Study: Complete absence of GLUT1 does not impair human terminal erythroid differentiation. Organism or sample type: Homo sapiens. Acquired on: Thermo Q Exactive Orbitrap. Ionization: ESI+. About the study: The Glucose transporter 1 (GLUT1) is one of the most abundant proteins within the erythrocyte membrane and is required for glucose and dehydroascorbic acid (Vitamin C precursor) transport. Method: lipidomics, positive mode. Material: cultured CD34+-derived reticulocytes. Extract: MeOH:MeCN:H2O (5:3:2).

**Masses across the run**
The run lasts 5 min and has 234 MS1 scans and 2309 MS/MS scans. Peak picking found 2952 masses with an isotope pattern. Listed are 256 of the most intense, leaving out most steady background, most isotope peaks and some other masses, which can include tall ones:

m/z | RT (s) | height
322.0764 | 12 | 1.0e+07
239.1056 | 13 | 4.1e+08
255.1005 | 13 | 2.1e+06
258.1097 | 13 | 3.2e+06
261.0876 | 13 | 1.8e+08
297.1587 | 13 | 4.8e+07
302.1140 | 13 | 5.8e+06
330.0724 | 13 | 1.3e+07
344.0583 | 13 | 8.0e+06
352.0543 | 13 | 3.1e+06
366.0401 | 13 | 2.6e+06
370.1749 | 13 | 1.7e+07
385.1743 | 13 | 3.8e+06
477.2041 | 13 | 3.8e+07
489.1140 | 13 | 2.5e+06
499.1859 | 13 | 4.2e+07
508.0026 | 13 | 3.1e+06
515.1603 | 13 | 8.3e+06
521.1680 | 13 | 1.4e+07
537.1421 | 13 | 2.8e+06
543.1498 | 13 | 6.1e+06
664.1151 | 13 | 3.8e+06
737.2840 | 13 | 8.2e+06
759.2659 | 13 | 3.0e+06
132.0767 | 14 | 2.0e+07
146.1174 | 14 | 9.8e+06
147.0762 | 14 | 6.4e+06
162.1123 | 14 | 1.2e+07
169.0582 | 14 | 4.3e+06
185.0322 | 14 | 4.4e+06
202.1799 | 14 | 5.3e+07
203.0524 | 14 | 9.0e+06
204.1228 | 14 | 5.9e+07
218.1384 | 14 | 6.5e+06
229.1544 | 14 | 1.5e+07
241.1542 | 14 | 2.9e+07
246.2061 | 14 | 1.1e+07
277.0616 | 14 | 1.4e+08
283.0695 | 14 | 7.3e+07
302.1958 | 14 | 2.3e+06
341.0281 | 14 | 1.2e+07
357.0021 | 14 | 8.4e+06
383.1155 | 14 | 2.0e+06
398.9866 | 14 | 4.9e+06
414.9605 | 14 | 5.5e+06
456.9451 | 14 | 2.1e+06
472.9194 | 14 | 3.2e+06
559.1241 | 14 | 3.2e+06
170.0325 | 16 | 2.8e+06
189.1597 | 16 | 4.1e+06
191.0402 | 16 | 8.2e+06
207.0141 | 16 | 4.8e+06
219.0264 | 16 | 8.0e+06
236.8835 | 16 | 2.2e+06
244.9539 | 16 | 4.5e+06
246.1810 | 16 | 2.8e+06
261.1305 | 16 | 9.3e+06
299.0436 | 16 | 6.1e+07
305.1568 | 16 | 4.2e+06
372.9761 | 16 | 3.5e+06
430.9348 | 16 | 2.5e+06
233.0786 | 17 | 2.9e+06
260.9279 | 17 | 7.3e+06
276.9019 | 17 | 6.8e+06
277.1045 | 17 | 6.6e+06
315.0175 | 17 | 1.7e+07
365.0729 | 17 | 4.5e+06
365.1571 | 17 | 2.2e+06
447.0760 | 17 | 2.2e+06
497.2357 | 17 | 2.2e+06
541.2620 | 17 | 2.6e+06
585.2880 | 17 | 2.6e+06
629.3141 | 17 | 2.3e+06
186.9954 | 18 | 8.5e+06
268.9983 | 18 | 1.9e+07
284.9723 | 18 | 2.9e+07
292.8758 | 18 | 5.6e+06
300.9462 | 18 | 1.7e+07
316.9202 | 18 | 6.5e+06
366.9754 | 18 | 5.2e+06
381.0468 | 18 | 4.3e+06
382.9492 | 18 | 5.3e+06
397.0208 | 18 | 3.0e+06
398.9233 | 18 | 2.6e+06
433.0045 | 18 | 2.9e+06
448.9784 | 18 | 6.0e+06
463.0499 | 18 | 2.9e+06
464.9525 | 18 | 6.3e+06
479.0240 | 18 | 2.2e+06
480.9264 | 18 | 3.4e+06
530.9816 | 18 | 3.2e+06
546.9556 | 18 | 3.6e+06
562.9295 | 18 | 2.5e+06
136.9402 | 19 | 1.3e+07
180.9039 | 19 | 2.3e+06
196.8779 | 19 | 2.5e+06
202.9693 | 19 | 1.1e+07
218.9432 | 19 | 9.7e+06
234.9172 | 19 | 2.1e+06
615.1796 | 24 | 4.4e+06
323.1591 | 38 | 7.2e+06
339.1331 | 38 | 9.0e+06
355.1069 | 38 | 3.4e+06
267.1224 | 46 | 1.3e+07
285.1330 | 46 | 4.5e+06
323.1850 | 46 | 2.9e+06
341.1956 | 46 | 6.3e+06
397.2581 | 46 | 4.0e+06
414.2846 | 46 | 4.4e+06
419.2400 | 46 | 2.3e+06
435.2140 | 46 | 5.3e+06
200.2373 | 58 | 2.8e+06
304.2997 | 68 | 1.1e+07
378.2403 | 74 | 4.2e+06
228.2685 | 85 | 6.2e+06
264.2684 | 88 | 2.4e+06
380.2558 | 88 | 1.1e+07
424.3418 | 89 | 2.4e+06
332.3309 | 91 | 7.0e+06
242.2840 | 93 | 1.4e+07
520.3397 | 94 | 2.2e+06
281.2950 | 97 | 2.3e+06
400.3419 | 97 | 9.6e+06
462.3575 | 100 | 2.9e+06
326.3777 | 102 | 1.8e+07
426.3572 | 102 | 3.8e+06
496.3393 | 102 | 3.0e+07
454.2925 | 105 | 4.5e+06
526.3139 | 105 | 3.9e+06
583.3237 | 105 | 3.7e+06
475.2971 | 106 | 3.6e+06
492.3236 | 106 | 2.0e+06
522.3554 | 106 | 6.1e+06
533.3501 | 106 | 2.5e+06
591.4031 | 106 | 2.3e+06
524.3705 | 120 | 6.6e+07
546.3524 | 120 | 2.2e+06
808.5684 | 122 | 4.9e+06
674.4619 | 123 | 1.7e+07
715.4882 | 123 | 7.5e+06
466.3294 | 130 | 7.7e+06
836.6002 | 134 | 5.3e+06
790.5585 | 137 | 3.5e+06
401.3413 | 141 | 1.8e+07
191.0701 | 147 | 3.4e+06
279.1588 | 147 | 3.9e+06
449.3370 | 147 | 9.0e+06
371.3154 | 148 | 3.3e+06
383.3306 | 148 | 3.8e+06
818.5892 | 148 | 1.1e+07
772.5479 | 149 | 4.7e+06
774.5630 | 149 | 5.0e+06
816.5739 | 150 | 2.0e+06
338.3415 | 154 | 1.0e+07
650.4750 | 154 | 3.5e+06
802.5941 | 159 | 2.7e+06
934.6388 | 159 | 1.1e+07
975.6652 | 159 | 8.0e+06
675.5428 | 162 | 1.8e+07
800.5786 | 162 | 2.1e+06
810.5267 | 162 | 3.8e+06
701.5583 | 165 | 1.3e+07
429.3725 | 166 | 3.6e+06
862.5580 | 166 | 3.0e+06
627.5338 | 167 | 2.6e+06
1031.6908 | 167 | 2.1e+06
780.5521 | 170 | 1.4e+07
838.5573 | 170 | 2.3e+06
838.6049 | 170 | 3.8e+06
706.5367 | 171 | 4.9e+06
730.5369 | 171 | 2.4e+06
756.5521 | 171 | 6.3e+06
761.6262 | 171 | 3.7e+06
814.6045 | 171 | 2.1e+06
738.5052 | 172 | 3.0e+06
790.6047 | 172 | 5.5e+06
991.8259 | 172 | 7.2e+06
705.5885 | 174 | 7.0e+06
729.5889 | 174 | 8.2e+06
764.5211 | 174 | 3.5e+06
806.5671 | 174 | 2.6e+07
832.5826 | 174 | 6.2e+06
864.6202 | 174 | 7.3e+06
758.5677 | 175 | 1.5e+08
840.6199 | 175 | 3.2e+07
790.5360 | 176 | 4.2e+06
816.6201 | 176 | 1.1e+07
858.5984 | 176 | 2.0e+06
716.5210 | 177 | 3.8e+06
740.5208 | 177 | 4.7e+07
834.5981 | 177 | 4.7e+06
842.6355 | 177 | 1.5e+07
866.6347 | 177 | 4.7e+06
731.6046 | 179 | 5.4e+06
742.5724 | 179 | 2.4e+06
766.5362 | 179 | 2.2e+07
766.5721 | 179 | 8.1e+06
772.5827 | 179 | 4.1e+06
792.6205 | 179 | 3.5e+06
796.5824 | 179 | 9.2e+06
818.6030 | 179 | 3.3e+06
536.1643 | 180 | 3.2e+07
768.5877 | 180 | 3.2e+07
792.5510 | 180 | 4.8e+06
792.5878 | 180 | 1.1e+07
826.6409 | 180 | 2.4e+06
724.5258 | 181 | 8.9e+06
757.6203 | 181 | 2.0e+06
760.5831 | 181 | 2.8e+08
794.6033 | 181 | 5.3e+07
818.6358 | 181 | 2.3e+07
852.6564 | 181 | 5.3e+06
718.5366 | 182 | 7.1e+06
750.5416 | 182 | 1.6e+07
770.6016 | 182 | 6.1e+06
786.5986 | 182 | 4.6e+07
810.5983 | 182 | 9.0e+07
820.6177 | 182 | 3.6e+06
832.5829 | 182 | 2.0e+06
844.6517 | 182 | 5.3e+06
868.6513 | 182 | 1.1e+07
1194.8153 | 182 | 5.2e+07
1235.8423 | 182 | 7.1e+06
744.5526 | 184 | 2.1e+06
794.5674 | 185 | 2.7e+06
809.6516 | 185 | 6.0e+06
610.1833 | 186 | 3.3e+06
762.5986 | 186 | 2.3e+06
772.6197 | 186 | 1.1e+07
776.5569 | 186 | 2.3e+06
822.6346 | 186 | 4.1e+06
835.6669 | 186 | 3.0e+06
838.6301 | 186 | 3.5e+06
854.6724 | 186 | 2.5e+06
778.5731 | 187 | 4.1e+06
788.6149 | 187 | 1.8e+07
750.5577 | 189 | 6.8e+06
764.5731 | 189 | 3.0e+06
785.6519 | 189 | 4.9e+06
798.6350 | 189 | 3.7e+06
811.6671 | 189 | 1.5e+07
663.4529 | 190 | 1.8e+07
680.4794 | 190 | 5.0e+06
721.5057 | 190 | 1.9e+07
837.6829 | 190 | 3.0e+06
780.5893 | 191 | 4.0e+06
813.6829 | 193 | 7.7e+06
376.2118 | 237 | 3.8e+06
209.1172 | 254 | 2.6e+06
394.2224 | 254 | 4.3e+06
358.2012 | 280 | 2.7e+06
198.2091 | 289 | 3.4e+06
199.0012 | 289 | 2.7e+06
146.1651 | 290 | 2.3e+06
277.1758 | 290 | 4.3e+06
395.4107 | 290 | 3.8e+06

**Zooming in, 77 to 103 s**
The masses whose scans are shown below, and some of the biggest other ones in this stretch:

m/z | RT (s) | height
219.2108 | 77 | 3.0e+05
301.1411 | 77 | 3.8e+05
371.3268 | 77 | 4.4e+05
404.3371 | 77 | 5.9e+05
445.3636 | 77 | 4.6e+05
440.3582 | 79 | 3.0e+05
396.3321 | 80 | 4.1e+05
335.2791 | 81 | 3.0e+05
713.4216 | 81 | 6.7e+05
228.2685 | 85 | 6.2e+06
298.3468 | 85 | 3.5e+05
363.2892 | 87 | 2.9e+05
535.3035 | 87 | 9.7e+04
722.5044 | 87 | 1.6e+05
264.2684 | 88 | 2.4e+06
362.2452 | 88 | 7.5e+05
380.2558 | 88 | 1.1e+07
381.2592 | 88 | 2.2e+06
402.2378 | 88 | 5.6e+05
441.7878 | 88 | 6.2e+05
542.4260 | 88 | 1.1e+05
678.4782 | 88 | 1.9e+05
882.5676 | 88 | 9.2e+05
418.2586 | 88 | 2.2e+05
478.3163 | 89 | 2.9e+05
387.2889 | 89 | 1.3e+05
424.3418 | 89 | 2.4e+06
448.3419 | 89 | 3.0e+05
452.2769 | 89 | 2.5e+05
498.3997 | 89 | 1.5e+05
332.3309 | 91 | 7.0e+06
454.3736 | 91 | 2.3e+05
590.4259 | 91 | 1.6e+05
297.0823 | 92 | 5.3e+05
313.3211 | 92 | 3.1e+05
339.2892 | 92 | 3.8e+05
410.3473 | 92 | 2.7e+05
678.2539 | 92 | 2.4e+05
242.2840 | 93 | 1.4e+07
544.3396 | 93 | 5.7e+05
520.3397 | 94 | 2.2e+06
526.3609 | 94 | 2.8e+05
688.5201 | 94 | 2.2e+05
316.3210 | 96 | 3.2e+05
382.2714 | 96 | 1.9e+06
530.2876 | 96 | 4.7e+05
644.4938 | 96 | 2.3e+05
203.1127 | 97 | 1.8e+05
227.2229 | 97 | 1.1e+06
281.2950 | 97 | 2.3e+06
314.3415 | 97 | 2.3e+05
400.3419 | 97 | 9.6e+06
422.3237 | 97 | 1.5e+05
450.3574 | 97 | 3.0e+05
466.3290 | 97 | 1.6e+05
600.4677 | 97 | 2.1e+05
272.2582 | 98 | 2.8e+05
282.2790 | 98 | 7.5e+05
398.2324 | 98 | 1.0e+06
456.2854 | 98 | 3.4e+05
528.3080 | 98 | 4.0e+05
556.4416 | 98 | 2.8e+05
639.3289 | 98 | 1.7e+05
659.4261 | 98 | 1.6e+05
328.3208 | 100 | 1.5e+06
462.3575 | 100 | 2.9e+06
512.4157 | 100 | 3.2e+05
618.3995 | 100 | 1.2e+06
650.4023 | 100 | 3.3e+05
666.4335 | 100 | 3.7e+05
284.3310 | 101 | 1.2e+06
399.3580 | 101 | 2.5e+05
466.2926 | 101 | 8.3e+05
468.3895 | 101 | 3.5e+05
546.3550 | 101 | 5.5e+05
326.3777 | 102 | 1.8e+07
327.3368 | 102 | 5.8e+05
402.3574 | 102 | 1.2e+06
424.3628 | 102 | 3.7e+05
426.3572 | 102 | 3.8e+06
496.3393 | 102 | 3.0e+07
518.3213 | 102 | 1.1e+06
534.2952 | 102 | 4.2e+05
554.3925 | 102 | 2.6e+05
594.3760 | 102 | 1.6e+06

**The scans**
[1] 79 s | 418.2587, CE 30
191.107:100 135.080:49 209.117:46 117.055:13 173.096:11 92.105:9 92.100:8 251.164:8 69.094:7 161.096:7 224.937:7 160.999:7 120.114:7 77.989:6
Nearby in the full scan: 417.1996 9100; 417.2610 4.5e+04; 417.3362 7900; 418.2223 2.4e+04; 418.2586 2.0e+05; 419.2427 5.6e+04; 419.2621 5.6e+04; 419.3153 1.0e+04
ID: Fragment formulas: 209.117 C12H17O3+, 191.107 C12H15O2+, 135.080 C9H11O+. Likely formula C24H32O5 ([M+NH4]+, ion C24H36NO5+). Class: Benzene and substituted derivatives.
Possible structures for C24H32O5 [M+NH4]+ (probability):
  0.27 CCCOCC(O)COc1ccc(C(C)(C)c2ccc(OCC3CO3)cc2)cc1
  0.16 CC(C)OCC(O)COc1ccc(C(C)(C)c2ccc(OCC3CO3)cc2)cc1 (in silico)
  0.57 something else

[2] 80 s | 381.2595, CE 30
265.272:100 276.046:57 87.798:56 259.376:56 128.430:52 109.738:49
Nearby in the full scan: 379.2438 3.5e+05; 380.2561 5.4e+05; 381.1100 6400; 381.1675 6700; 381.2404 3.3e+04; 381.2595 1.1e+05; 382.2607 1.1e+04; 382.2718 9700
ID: The ion is C18H39NO5P+. The selected precursor is its M+1 isotope peak.

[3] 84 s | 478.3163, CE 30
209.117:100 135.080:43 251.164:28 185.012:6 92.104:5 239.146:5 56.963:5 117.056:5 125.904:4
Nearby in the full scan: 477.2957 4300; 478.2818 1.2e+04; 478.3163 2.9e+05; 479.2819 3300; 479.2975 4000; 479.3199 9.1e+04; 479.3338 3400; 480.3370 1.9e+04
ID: Assigned product ions: 251.164 C15H23O3+, 209.117 C12H17O3+, 135.080 C9H11O+, 117.056 C5H9O3+. [M+NH4]+ of C27H40O6; best candidate, uncertain: CC(C)OCC(O)COc1ccc(C(C)(C)c2ccc(OCC(O)COC(C)C)cc2)cc1. Class: Benzene and substituted derivatives.
Possible structures for C27H40O6 [M+NH4]+ (probability):
  0.60 CC(C)OCC(O)COc1ccc(C(C)(C)c2ccc(OCC(O)COC(C)C)cc2)cc1
  0.40 something else

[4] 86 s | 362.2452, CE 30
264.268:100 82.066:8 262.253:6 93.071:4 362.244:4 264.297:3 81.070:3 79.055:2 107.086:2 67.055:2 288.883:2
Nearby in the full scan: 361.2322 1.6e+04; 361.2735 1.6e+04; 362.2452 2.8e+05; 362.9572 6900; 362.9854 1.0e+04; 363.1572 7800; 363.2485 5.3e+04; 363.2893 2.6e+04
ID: Neutral losses: H3PO4 to 264.268. Fragments: 93.071 C7H9+, 82.066 C5H8N+. The ion is C18H37NO4P+.

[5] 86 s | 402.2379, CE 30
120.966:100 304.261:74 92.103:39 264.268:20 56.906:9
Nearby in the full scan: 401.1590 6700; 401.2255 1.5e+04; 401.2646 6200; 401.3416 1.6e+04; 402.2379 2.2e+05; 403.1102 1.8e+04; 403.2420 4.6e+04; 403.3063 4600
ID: The ion is C18H38NNaO5P+. Much of the strong signal is not assigned to this ion.

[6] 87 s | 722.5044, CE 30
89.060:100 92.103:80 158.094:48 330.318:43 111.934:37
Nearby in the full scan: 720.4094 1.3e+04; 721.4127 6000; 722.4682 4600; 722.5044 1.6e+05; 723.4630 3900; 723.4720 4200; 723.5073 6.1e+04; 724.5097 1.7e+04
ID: The ion is C37H72NO12+. This scan alone may not settle the call.

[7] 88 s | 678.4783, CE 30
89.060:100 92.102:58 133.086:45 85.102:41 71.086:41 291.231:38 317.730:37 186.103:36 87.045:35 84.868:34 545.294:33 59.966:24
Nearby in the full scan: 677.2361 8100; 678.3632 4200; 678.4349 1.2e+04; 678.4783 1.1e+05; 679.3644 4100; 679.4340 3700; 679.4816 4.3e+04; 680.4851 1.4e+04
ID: Fragments: 133.086 C6H13O3+, 89.060 C4H9O2+, 87.045 C4H7O2+, 85.102 C6H13+, 71.086 C5H11+. Likely formula C35H64O11 ([M+NH4]+, ion C35H68NO11+).
Possible structures for C35H64O11 [M+NH4]+ (probability):
  0.39 CCCCCCCCCc1ccc(OCCOCCOCCOCCOCCOCCOCCOCCOCCOCCO)cc1
  0.61 something else

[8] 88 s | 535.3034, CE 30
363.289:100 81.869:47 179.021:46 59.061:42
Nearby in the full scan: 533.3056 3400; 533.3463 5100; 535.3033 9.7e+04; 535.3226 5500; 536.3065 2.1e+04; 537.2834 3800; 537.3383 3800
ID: Ion formula probably C26H48O9P+. This scan alone may not settle the call. Much of the strong signal is not assigned to this ion.

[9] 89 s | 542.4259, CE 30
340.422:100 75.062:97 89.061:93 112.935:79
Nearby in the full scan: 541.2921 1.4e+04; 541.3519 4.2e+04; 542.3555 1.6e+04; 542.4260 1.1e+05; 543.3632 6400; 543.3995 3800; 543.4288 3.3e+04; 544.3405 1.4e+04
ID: The ion is C27H60NO9+. This scan alone may not settle the call. Much of the strong signal is not assigned to this ion.

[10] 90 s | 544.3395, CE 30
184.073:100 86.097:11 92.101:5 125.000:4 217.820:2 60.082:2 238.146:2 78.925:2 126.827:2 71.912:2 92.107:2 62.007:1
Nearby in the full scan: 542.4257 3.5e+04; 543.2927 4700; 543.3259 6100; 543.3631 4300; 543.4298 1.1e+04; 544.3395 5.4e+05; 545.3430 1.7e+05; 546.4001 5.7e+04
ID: Peaks explained: 184.073 C5H15NO4P+, 86.097 C5H12N+. A weak lead: LPC 20:4, C28H50NO7P, [M+H]+.

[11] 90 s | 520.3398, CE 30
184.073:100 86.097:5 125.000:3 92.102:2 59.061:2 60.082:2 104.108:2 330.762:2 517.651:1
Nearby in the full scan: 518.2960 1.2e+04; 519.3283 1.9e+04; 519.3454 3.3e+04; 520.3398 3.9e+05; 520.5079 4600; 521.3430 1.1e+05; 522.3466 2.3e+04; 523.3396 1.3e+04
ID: Probably LPC 18:2, C26H50NO7P, as [M+H]+.

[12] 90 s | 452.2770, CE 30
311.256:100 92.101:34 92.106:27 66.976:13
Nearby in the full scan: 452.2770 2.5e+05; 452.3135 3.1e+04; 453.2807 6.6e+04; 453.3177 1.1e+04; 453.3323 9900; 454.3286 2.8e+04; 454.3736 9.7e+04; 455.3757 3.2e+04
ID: Ion formula probably C21H43NO7P+.

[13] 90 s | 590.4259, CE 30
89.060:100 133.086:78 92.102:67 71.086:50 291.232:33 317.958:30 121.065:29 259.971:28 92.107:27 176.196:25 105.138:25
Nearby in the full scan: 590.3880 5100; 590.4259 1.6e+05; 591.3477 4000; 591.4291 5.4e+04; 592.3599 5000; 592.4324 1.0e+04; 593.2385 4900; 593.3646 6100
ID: Peaks explained: 121.065 C8H9O+, 71.086 C5H11+. [M+NH4]+ of C31H56O9; best candidate, uncertain: CCCCCCCCCc1ccc(OCCOCCOCCOCCOCCOCCOCCOCCO)cc1. Class: Phenol ethers.
Possible structures for C31H56O9 [M+NH4]+ (probability):
  0.65 CCCCCCCCCc1ccc(OCCOCCOCCOCCOCCOCCOCCOCCO)cc1
  0.35 something else

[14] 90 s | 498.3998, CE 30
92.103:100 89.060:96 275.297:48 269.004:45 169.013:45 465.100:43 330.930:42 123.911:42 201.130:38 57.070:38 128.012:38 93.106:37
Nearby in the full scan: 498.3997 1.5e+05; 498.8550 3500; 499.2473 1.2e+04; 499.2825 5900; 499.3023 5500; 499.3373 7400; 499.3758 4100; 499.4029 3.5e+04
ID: The ion is C25H56NO8+. This scan alone may not settle the call. Much of the strong signal is not assigned to this ion.

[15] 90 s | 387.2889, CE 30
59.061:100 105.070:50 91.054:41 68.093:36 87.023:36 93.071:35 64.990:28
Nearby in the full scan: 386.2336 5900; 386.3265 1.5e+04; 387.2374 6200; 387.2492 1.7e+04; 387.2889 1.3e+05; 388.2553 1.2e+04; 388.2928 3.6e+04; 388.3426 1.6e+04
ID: Assigned ions: 105.070 C8H9+, 93.071 C7H9+, 91.054 C7H7+. Ion formula probably C25H39O3+. Much of the strong signal is not assigned to this ion.

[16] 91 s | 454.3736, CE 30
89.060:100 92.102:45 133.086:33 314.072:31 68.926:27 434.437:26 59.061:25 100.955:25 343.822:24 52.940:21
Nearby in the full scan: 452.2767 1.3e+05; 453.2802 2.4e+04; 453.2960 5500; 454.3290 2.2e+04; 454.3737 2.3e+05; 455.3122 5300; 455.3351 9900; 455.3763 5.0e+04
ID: Ion formula probably C23H52NO7+. This scan alone may not settle the call. Much of the strong signal is not assigned to this ion.

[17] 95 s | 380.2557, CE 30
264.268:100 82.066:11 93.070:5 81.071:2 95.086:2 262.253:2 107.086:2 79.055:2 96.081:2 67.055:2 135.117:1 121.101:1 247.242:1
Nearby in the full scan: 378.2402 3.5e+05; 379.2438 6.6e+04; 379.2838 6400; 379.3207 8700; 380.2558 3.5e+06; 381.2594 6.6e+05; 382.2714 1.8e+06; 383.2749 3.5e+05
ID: Assigned ions: 93.070 C7H9+, 82.066 C5H8N+, 81.071 C6H9+. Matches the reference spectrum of SPBP 18:1;O2: C18H38NO5P, ion [M+H]+. (sphingoid base phosphate)

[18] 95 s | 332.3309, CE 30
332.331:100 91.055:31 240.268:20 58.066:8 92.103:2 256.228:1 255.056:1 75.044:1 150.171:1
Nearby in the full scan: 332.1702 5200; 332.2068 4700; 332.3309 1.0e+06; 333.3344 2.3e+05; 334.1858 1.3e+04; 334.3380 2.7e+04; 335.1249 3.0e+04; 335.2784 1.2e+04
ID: Tentatively Benzyl-dimethyl-tetradecylammonium, CCCCCCCCCCCCCC[N+](C)(C)Cc1ccccc1 or a related isomer (C23H42N, [M]+). Class: Benzene and substituted derivatives. This scan alone may not settle the call.

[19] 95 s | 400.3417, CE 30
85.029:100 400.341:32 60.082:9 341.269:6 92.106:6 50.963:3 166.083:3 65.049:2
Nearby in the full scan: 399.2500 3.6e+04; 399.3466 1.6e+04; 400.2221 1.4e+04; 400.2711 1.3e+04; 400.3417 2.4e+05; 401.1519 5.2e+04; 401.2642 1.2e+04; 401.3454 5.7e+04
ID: Fragments: 85.029 C4H5O2+, 60.082 C3H10N+. Fragments are those of a acylcarnitine. Mass fits CAR 16:0, C23H45NO4, as [M+H]+.

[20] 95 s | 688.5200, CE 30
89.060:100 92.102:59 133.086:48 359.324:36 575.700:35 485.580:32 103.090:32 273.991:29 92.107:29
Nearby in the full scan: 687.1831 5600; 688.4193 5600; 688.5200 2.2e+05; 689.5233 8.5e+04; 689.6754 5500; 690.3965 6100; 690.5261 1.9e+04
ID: Assigned ions: 133.086 C6H13O3+, 89.060 C4H9O2+. Ion formula probably C34H74NO12+. Much of the strong signal is not assigned to this ion.

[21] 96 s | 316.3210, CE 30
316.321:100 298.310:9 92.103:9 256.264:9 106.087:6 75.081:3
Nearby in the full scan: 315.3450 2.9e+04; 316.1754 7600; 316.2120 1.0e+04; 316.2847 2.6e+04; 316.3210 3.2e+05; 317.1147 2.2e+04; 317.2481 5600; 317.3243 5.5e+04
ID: Neutral losses: H2O to 298.310. Fragments: 256.264 C16H34NO+, 106.087 C4H12NO2+. The ion is C19H42NO2+.

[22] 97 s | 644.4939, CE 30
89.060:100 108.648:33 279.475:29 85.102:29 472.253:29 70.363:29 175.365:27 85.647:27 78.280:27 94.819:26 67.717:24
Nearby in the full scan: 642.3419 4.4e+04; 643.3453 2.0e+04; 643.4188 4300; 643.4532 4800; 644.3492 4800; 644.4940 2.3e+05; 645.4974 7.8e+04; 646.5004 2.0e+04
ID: Assigned ions: 89.060 C4H9O2+, 85.102 C6H13+. Tentatively CCCCCCCCCCCCOCCOCCOCCOCCOCCOCCOCCOCCOCCOCCO or a related isomer (C32H66O11, [M+NH4]+). Much of the strong signal is not assigned to this ion.

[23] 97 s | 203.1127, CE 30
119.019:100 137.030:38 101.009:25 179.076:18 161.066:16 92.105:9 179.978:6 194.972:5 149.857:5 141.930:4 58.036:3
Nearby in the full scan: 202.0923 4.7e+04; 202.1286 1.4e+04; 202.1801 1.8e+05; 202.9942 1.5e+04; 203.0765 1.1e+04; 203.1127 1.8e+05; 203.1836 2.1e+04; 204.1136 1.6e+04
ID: Reads as magnesium adduct ion (MgC8H19O4+).

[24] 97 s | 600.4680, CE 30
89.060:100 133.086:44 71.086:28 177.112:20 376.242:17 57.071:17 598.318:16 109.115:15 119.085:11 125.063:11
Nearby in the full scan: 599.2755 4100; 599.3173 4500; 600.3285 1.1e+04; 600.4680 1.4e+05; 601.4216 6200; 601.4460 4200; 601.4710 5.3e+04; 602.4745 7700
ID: Assigned ions: 133.086 C6H13O3+, 89.060 C4H9O2+, 71.086 C5H11+. [M+NH4]+ of C30H62O10; probably Polidocanol, CCCCCCCCCCCCOCCOCCOCCOCCOCCOCCOCCOCCOCCO or a near isomer.

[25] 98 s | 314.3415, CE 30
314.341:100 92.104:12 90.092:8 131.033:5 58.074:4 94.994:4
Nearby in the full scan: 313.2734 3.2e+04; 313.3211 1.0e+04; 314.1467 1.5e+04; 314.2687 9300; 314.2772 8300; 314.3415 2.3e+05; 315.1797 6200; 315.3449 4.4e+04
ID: The ion is C20H44NO+. This scan alone may not settle the call.

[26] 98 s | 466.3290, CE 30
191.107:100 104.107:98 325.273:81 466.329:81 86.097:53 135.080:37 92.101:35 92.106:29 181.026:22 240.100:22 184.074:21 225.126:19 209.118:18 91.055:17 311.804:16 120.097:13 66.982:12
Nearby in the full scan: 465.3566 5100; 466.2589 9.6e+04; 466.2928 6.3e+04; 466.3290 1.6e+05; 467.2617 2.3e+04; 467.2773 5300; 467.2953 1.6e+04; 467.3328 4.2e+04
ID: Assigned ions: 240.100 C8H19NO5P+, 191.107 C12H15O2+, 181.026 C5H10O5P+, 135.080 C9H11O+, 104.107 C5H14NO+, 86.097 C5H12N+. A weak lead: LPC O-15:1, C23H48NO6P, [M+H]+. The spectrum may be mixed.

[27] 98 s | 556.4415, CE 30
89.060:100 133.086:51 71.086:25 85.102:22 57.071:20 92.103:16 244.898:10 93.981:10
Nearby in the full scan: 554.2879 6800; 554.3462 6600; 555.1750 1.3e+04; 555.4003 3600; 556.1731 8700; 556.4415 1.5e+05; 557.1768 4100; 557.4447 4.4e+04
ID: Peaks explained: 133.086 C6H13O3+, 89.060 C4H9O2+, 85.102 C6H13+, 71.086 C5H11+, 57.071 C4H9+. [M+NH4]+ of C28H58O9; probably Octaethylene glycol monododecyl ether, CCCCCCCCCCCCOCCOCCOCCOCCOCCOCCOCCOCCO or a near isomer. Class: Organooxygen compounds.

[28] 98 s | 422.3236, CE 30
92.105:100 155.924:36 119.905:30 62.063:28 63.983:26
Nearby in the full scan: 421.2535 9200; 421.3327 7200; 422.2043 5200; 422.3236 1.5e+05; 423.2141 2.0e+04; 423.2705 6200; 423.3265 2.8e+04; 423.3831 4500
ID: Comes out with scan 19, and the two masses fit one molecule, C23H45NO4, as [M+H]+ there and [M+Na]+ here. That would make the ion C23H45NNaO4+.

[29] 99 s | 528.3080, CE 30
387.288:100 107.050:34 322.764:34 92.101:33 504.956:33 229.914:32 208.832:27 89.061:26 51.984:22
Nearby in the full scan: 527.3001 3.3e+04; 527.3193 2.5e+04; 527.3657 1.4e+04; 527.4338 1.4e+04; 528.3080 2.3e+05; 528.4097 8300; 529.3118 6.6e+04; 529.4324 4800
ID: The ion is C27H47NO7P+. This scan alone may not settle the call. Much of the strong signal is not assigned to this ion.

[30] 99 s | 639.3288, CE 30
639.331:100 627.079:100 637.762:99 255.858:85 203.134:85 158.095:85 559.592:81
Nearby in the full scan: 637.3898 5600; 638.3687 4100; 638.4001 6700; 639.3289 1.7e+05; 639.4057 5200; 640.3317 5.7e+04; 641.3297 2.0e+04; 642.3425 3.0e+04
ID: Ion formula probably C35H52KO8+. Another ion of the same compound would help confirm this. Much of the strong signal is not assigned to this ion.

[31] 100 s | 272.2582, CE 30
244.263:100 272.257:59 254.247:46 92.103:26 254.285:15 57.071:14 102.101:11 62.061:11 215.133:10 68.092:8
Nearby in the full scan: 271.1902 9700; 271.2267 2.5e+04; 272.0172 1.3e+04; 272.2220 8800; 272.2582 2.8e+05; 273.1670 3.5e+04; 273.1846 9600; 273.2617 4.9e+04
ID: Neutral losses: CO to 244.263. Small ions: 62.061 C2H8NO+. Formula: undetermined. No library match.

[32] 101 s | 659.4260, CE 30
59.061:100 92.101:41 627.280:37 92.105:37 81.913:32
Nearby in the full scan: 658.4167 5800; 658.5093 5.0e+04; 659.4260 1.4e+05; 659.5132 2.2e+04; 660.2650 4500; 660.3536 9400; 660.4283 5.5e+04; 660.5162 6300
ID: Ion formula probably C37H59N2O8+. Another ion of the same compound would help confirm this. Much of the strong signal is not assigned to this ion.

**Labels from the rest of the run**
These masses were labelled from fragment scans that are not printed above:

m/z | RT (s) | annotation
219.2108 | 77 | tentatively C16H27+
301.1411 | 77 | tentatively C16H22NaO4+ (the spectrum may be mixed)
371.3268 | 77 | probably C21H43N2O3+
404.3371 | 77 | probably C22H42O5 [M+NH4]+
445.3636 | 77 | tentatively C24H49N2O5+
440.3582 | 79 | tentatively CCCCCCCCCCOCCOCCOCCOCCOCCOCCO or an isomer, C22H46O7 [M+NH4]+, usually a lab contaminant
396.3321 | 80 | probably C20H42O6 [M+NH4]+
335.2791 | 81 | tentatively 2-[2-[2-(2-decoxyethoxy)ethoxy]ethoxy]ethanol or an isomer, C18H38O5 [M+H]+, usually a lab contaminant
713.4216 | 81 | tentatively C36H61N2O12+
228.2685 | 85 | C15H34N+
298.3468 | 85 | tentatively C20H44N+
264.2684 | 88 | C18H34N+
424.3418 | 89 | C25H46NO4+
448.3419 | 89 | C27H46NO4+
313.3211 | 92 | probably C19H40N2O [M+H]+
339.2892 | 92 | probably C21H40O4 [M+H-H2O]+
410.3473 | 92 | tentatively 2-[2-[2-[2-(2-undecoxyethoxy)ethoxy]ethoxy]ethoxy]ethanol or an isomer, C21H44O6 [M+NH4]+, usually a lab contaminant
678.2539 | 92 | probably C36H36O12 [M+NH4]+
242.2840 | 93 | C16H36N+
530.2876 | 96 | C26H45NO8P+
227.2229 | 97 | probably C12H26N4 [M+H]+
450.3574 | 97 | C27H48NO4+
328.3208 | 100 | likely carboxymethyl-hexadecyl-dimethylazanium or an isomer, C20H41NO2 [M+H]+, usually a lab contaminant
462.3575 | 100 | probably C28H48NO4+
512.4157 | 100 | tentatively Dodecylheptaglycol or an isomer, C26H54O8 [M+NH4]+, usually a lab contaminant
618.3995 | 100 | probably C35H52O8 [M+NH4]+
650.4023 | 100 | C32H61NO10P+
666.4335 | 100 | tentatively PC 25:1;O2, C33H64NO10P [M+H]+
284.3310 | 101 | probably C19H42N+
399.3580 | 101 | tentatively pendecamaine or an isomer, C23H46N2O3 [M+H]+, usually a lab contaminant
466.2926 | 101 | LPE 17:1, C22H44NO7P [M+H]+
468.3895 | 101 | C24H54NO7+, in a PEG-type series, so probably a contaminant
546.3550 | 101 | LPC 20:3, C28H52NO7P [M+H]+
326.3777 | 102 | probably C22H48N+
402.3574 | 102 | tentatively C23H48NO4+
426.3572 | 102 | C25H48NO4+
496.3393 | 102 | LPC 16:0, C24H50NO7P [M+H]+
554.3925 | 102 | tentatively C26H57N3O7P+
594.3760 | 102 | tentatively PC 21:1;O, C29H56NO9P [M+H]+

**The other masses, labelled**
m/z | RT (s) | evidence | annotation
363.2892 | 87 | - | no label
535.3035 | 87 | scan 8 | tentatively C26H48O9P+ (the spectrum may be mixed)
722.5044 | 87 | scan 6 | probably C37H72NO12+
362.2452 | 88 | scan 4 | probably C18H37NO4P+
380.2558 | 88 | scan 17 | putatively SPBP 18:1;O2, C18H38NO5P [M+H]+
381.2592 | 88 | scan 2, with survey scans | probably an isotope peak of 380.2558
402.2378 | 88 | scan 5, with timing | probably [M+Na]+ of the molecule that gives 380.2558 (putatively SPBP 18:1;O2)
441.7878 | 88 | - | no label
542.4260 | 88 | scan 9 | probably C27H60NO9+ (the spectrum may be mixed)
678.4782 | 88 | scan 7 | probably C35H64O11 [M+NH4]+
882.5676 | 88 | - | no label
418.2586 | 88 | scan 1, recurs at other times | probably C24H32O5 [M+NH4]+ (perhaps background, or a peak's tail)
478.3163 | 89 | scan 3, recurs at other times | tentatively CC(C)OCC(O)COc1ccc(C(C)(C)c2ccc(OCC(O)COC(C)C)cc2)cc1, C27H40O6 [M+NH4]+, usually a lab contaminant (perhaps background, or a peak's tail)
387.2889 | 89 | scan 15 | tentatively C25H39O3+ (the spectrum may be mixed)
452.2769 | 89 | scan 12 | tentatively C21H43NO7P+
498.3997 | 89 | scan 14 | probably C25H56NO8+ (the spectrum may be mixed)
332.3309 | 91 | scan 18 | tentatively Benzyl-dimethyl-tetradecylammonium or an isomer, C23H42N [M]+, usually a lab contaminant
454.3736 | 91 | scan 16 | tentatively C23H52NO7+ (the spectrum may be mixed)
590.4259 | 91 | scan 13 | tentatively CCCCCCCCCc1ccc(OCCOCCOCCOCCOCCOCCOCCOCCO)cc1, C31H56O9 [M+NH4]+, usually a lab contaminant
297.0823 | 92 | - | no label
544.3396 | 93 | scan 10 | tentatively LPC 20:4, C28H50NO7P [M+H]+
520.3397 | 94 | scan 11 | likely LPC 18:2, C26H50NO7P [M+H]+
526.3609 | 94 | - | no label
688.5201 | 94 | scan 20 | tentatively C34H74NO12+ (the spectrum may be mixed), in a PEG-type series, so probably a contaminant
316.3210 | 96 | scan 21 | probably C19H42NO2+
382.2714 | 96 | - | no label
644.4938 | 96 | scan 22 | tentatively CCCCCCCCCCCCOCCOCCOCCOCCOCCOCCOCCOCCOCCOCCO or an isomer, C32H66O11 [M+NH4]+ (the spectrum may be mixed), usually a lab contaminant
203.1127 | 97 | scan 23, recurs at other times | probably a magnesium adduct ion (perhaps background, or a peak's tail)
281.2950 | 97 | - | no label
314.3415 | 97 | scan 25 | probably C20H44NO+
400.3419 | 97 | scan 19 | CAR 16:0, C23H45NO4 [M+H]+
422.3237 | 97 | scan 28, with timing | probably [M+Na]+ of the molecule that gives 400.3419 (CAR 16:0)
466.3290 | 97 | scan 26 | tentatively LPC O-15:1, C23H48NO6P [M+H]+ (the spectrum may be mixed)
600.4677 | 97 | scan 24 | likely Polidocanol or an isomer, C30H62O10 [M+NH4]+, usually a lab contaminant
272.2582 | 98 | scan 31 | no label
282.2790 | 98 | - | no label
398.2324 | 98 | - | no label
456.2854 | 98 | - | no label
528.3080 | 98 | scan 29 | probably C27H47NO7P+ (the spectrum may be mixed)
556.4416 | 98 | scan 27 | likely Octaethylene glycol monododecyl ether or an isomer, C28H58O9 [M+NH4]+, usually a lab contaminant
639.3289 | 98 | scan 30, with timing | probably [M+K]+ of the molecule that gives 618.3995 (C35H52O8)
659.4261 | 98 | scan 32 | tentatively C37H59N2O8+ (the spectrum may be mixed)
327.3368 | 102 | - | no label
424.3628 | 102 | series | probably a PEG-type polymer or detergent, one of a series 44.026 Da apart in neutral mass
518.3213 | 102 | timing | probably [M+Na]+ of the molecule that gives 496.3393 (LPC 16:0)
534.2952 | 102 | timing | probably [M+K]+ of the molecule that gives 496.3393 (LPC 16:0)

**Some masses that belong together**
- At 88 s, 2 masses probably come from one molecule, putatively SPBP 18:1;O2 (C18H38NO5P): 380.2558 [M+H]+ and 402.2378 [M+Na]+.
- At 97 s, 2 masses probably come from one molecule, CAR 16:0 (C23H45NO4): 400.3419 [M+H]+ and 422.3237 [M+Na]+.
- At 100 s, 2 masses probably come from one molecule, C35H52O8: 618.3995 [M+NH4]+ and 639.3289 [M+K]+.
- At 102 s, 3 masses probably come from one molecule, LPC 16:0 (C24H50NO7P): 496.3393 [M+H]+, 518.3213 [M+Na]+ and 534.2952 [M+K]+.